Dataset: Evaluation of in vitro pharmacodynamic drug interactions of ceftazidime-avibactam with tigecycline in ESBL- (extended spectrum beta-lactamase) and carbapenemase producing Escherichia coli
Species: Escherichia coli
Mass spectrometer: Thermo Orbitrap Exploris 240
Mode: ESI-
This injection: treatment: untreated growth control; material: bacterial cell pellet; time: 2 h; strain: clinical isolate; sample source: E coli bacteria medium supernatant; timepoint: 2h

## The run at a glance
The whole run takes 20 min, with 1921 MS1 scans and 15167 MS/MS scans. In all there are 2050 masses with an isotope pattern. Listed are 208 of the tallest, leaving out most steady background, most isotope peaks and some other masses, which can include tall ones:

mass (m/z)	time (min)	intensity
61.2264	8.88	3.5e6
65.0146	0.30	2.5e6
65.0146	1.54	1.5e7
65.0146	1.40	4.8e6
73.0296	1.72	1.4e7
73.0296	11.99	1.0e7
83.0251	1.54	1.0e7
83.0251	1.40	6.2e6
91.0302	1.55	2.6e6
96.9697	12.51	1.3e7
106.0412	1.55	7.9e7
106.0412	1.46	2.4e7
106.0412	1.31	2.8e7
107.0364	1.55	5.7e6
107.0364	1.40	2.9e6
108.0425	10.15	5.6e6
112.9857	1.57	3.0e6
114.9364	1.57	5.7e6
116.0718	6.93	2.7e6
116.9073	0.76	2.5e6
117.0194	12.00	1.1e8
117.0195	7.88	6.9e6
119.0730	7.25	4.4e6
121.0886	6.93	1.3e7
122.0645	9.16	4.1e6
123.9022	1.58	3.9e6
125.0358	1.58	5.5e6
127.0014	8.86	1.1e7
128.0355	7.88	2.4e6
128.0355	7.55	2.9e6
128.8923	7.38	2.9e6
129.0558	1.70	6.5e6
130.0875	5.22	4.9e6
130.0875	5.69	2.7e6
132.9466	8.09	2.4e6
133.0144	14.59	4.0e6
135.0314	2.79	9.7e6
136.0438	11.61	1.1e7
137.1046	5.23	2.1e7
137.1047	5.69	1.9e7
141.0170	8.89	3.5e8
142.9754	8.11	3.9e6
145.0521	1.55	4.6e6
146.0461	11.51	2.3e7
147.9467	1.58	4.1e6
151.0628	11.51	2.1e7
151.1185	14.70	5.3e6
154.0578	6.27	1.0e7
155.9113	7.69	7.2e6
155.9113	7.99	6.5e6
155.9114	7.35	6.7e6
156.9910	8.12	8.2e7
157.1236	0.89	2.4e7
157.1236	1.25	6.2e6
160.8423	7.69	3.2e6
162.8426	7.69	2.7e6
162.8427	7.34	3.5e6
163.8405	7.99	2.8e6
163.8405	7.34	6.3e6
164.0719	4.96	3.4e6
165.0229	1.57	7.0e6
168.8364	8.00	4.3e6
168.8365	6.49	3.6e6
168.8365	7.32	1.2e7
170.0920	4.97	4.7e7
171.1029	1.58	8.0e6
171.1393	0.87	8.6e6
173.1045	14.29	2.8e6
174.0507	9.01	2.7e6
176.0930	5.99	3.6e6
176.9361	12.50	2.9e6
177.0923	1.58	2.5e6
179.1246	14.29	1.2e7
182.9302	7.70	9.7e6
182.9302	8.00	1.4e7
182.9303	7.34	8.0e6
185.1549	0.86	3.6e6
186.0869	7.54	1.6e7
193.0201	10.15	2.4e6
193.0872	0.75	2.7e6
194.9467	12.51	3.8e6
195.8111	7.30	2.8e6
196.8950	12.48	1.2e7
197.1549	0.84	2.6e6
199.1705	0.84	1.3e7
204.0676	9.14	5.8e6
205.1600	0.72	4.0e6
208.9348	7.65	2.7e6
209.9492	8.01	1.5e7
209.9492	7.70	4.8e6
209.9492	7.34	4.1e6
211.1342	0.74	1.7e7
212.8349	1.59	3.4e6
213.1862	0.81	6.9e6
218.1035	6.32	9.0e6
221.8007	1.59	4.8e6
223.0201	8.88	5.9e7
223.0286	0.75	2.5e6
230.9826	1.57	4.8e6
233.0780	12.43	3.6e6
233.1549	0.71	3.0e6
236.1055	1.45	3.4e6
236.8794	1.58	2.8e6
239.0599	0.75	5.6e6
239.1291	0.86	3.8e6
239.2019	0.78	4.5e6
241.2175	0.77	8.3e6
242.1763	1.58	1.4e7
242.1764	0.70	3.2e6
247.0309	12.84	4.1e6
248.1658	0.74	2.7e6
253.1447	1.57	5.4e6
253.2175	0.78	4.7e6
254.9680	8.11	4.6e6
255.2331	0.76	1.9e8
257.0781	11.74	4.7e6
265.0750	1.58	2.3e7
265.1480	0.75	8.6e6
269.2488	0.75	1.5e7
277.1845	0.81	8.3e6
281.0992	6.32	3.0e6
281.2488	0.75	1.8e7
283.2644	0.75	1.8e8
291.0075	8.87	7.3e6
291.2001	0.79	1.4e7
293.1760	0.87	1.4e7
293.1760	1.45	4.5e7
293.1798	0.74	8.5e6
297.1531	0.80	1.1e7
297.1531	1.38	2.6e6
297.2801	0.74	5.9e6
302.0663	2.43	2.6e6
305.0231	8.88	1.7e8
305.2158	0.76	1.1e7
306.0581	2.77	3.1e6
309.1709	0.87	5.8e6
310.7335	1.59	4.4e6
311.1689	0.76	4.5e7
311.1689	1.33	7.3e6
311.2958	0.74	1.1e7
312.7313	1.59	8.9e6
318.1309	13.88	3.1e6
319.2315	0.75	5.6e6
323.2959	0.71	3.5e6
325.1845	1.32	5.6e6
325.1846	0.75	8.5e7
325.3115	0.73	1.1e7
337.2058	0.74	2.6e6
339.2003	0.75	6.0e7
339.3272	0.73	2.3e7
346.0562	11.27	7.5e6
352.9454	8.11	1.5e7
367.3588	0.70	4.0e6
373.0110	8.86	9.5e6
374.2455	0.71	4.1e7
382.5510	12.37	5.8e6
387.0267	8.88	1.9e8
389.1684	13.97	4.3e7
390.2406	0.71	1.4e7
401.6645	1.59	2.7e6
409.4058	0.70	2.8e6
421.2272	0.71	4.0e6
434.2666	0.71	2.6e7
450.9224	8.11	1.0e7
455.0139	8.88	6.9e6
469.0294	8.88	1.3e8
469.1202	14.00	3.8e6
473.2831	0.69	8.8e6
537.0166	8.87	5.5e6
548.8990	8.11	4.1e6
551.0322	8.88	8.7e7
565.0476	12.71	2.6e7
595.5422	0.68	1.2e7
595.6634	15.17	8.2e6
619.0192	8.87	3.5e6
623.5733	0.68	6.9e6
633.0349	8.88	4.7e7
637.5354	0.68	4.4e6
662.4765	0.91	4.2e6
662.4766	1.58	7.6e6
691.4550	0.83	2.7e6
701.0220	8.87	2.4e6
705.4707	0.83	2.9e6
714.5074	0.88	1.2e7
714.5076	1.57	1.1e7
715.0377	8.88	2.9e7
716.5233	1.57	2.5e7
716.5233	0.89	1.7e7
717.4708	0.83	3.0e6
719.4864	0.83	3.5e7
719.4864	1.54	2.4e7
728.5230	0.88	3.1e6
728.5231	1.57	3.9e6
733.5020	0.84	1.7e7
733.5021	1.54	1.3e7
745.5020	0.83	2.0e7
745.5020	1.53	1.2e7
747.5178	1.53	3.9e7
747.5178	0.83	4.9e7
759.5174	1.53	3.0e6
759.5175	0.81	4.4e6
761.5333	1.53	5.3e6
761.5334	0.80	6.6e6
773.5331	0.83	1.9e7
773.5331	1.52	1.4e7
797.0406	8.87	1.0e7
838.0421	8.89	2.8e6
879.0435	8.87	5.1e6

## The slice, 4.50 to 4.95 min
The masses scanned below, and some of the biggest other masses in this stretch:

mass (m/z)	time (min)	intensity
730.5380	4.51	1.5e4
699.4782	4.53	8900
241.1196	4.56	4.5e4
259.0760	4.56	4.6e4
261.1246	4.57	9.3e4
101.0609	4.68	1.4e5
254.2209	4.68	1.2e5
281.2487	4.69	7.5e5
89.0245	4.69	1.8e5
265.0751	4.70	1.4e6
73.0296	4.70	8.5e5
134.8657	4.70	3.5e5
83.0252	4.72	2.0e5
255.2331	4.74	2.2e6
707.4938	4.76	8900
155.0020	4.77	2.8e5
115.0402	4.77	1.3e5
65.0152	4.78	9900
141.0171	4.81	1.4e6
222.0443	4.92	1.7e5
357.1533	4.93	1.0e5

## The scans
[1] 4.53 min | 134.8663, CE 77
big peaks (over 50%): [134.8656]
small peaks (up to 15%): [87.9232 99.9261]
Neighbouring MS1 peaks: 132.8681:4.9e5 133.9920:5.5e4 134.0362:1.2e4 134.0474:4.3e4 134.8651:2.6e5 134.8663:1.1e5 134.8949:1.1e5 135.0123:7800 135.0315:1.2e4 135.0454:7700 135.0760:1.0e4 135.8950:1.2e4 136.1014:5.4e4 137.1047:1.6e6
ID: Likely inorganic or metal-containing ion. A better scan would help confirm this.

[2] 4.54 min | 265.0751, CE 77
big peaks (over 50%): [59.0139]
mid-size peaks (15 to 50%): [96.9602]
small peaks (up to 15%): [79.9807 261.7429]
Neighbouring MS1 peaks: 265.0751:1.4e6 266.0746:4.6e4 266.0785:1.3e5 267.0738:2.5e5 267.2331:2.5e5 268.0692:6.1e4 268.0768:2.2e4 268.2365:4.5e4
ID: Ion formula probably C10H17O6S-. A better scan would help confirm this.
Fragment ions:
96.9602 HO4S-
59.0139 C2H3O2-

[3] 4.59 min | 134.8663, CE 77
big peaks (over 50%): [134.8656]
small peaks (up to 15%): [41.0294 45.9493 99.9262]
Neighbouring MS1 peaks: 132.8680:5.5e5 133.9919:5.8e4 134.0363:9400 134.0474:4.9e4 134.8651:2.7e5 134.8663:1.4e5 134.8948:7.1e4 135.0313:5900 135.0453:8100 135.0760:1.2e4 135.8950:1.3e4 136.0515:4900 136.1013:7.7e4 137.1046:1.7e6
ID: Likely inorganic or metal-containing ion. A better scan would help confirm this.

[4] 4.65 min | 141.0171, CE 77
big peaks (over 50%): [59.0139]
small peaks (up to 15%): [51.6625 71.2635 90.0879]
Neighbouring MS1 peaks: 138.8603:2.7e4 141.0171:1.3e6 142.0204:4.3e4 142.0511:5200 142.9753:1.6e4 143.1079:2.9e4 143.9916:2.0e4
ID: Ion formula probably C4H6NaO4-. Another ion of the same compound would help confirm this.
Fragment ions:
59.0139 C2H3O2-

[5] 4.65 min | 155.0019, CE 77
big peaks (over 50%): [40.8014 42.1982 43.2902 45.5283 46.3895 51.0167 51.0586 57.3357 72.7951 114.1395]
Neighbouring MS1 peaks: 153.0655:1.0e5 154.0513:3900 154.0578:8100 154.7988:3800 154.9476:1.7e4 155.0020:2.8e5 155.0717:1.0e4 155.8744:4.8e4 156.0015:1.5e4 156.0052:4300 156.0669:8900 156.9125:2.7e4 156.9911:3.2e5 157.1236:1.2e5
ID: Ion formula probably C3H7O5S-. A better scan would help confirm this. Some main peaks are unassigned, so the spectrum may be mixed.

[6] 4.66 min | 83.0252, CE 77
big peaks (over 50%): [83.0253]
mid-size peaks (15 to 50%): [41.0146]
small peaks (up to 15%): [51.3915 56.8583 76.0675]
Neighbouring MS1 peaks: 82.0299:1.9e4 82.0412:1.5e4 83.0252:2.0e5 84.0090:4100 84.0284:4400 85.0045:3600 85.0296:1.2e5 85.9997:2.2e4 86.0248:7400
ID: Composition C3H3N2O-; not identified further.
Ranked candidates for C3H4N2O [M-H]-:
1,3-Dihydroimidazol-2-one, O=c1[nH]cc[nH]1, p=10%
Cyanoacetamide, N#CCC(N)=O, p=6%
4H-1,3-oxazol-5-imine, N=C1CN=CO1, p=5%
something else, p=79%

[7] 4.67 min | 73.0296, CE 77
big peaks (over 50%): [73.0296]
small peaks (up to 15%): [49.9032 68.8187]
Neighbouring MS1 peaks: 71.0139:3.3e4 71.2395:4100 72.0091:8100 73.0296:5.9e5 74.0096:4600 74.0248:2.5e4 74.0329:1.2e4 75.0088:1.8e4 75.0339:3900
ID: Ion formula probably C3H5O2-. A better scan would help confirm this.

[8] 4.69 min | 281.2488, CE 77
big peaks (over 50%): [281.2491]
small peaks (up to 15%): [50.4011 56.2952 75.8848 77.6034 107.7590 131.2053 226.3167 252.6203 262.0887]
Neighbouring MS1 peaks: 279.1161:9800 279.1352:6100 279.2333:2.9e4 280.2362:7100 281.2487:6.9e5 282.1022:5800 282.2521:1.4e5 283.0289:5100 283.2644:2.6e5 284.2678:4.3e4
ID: Composition C18H33O2-; not identified further. A better scan would help confirm this.

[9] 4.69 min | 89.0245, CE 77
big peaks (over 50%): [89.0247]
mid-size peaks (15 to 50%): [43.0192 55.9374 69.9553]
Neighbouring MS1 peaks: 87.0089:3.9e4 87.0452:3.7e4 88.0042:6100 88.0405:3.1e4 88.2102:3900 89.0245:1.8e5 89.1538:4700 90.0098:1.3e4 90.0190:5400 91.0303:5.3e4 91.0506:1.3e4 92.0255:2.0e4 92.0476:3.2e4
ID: Composition C3H5O3-; not identified further.
Fragment ions:
89.0247 C3H5O3- (precursor)
43.0192 C2H3O-

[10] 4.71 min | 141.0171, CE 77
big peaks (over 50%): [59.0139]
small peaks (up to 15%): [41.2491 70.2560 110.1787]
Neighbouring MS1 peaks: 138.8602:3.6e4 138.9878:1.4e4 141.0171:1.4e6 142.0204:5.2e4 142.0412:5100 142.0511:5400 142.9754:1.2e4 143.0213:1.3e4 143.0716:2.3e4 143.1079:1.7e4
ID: Composition C4H6NaO4-; not identified further. Another ion of the same compound would help confirm this.
Fragment ions:
59.0139 C2H3O2-

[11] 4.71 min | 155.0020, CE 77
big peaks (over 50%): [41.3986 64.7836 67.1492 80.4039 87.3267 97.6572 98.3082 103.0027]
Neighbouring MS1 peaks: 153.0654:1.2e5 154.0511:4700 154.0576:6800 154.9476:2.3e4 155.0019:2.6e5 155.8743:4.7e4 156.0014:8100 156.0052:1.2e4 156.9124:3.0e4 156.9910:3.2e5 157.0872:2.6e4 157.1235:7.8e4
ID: Ion formula probably C3H7O5S-. A better scan would help confirm this. Some main peaks are unassigned, so the spectrum may be mixed.

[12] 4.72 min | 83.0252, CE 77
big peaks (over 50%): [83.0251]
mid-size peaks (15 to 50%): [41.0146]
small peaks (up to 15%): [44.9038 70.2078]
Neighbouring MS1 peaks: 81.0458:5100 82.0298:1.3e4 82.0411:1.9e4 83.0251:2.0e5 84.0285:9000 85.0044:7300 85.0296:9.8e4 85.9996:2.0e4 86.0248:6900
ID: C3H3N2O-; most likely C3H4N2O as [M-H]-. No structure assigned.
Ranked candidates for C3H4N2O [M-H]-:
N-cyanoacetamide, CC(=O)NC#N, p=39%
something else, p=61%

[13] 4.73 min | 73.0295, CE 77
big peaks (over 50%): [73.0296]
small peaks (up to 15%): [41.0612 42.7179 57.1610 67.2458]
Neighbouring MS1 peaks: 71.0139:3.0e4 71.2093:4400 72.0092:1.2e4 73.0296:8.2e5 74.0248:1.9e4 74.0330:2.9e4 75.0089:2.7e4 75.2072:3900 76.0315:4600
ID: Composition C3H5O2-; not identified further. A better scan would help confirm this.

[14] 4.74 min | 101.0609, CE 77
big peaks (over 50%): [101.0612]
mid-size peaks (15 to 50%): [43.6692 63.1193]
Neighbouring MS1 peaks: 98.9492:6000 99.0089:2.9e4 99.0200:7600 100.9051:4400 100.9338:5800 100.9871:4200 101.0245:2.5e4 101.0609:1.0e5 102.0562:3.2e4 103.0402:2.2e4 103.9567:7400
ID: Ion formula probably C5H9O2-. A better scan would help confirm this.

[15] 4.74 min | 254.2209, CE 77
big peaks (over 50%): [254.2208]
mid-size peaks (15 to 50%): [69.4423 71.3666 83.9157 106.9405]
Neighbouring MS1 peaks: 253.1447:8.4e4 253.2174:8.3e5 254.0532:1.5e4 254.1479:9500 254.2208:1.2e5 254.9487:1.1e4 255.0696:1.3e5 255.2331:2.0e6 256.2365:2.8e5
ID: Composition C16H29O2-; not identified further. What was isolated is the M+1 isotope of that ion.

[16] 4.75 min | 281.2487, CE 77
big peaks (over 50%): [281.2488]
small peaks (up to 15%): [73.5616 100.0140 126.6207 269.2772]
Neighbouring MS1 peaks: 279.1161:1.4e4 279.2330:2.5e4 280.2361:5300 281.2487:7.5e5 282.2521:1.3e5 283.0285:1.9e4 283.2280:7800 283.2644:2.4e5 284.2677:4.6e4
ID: Composition C18H33O2-; not identified further. A better scan would help confirm this.

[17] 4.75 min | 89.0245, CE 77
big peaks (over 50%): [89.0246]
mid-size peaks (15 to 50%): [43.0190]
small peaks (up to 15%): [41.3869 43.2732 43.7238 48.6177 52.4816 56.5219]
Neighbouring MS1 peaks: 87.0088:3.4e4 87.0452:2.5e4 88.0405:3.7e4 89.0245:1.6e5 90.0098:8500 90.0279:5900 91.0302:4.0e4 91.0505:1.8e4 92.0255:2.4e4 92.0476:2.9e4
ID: Composition C3H5O3-; not identified further. A better scan would help confirm this.

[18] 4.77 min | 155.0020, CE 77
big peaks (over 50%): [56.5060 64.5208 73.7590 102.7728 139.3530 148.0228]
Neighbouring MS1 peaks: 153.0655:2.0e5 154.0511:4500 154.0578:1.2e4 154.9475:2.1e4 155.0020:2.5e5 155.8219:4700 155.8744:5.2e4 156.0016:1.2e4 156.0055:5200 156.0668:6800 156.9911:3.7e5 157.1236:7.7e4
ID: Ion formula probably C3H7O5S-. A better scan would help confirm this. Some main peaks are unassigned, so the spectrum may be mixed.

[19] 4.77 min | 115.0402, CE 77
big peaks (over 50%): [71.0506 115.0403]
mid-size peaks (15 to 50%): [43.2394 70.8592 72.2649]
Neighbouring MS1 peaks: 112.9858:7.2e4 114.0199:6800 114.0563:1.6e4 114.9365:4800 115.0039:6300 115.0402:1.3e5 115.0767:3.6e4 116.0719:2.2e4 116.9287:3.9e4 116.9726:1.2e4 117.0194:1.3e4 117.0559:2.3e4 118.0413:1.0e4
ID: C5H7O3-; most likely C5H8O3 as [M-H]-. No structure assigned. A better scan would help confirm this.
Fragment ions:
115.0403 C5H7O3- (precursor)
71.0506 C4H7O-
Ranked candidates for C5H8O3 [M-H]-:
Levulinic acid, CC(=O)CCC(=O)O, p=35%
5-oxopentanoate, O=CCCCC(=O)O, p=11%
something else, p=54%

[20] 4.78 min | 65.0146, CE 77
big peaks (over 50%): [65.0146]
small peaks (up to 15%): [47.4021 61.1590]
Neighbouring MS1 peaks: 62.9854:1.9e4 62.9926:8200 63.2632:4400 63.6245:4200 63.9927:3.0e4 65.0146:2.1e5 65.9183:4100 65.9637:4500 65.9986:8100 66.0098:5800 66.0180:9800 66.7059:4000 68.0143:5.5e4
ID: Ion formula probably C3HN2-. A better scan would help confirm this.

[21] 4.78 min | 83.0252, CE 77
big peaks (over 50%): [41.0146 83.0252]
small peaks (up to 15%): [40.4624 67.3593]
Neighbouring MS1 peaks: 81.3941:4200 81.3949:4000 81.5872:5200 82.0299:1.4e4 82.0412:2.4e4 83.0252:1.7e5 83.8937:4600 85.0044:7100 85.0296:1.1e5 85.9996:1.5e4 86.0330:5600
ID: C3H3N2O-; most likely C3H4N2O as [M-H]-. No structure assigned. A better scan would help confirm this.
Ranked candidates for C3H4N2O [M-H]-:
N-cyanoacetamide, CC(=O)NC#N, p=43%
something else, p=57%

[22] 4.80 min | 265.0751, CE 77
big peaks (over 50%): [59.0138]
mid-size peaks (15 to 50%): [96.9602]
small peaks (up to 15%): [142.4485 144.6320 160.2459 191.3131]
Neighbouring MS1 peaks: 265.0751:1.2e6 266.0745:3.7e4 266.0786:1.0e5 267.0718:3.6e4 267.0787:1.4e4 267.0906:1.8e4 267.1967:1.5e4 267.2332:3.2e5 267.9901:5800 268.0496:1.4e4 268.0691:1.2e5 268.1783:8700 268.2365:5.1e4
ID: C10H17O6S-; most likely C10H18O6S as [M-H]-. No structure assigned. A better scan would help confirm this.
Fragment ions:
96.9602 HO4S-
59.0138 C2H3O2-

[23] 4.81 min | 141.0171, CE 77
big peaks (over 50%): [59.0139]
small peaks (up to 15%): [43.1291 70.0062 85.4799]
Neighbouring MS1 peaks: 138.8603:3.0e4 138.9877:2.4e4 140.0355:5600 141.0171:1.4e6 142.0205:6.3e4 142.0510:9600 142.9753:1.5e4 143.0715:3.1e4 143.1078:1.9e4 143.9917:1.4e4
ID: Ion formula probably C4H6NaO4-. Another ion of the same compound would help confirm this.
Fragment ions:
59.0139 C2H3O2-

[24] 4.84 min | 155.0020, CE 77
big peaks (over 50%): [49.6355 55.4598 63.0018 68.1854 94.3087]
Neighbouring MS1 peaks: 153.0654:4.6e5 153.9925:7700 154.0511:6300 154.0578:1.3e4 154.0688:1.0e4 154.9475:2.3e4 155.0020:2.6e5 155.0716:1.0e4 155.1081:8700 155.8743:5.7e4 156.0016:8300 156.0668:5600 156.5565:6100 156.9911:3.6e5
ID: Ion formula probably C3H7O5S-. A better scan would help confirm this. Some main peaks are unassigned, so the spectrum may be mixed.

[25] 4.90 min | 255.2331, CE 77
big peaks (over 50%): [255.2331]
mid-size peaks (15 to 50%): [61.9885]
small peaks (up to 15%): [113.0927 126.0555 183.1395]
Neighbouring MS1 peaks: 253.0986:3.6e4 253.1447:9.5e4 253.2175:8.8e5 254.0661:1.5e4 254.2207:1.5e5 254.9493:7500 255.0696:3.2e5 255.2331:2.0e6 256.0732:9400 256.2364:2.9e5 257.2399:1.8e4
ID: Ion formula probably C16H31O2-.

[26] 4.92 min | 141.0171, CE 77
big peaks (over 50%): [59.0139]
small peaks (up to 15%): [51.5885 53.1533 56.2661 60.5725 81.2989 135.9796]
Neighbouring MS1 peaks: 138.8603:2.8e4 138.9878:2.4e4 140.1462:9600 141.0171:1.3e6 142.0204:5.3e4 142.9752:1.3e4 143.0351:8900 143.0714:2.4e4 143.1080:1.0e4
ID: Ion formula probably C4H6NaO4-. Another ion of the same compound would help confirm this.
Fragment ions:
59.0139 C2H3O2-

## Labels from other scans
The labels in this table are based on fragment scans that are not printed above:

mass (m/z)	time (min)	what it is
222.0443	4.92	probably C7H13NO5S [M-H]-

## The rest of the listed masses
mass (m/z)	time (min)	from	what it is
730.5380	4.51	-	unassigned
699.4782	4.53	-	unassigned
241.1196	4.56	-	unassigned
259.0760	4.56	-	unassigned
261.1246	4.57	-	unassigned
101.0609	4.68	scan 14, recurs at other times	tentatively C5H9O2- (perhaps background, or a peak's tail)
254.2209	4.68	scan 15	perhaps an isotope peak of C16H29O2-
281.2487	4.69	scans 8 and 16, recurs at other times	probably C18H33O2- (perhaps background, or a peak's tail)
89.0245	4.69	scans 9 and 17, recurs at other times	C3H5O3- (perhaps background, or a peak's tail)
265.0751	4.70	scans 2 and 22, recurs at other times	probably C10H18O6S [M-H]- (perhaps background, or a peak's tail)
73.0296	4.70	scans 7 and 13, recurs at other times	tentatively C3H5O2- (perhaps background, or a peak's tail)
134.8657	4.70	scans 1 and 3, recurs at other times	probably an inorganic or metal-containing ion (perhaps background, or a peak's tail)
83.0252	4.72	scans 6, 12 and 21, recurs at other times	probably C3H4N2O [M-H]- (perhaps background, or a peak's tail)
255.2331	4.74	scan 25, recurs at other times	tentatively C16H31O2- (perhaps background, or a peak's tail)
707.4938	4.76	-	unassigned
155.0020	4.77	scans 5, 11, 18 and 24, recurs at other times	tentatively C3H7O5S- (the spectrum may be mixed) (perhaps background, or a peak's tail)
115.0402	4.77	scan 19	probably C5H8O3 [M-H]-
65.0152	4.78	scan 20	tentatively C3HN2-
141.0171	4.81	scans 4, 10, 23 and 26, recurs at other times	tentatively C4H6NaO4- (perhaps background, or a peak's tail)
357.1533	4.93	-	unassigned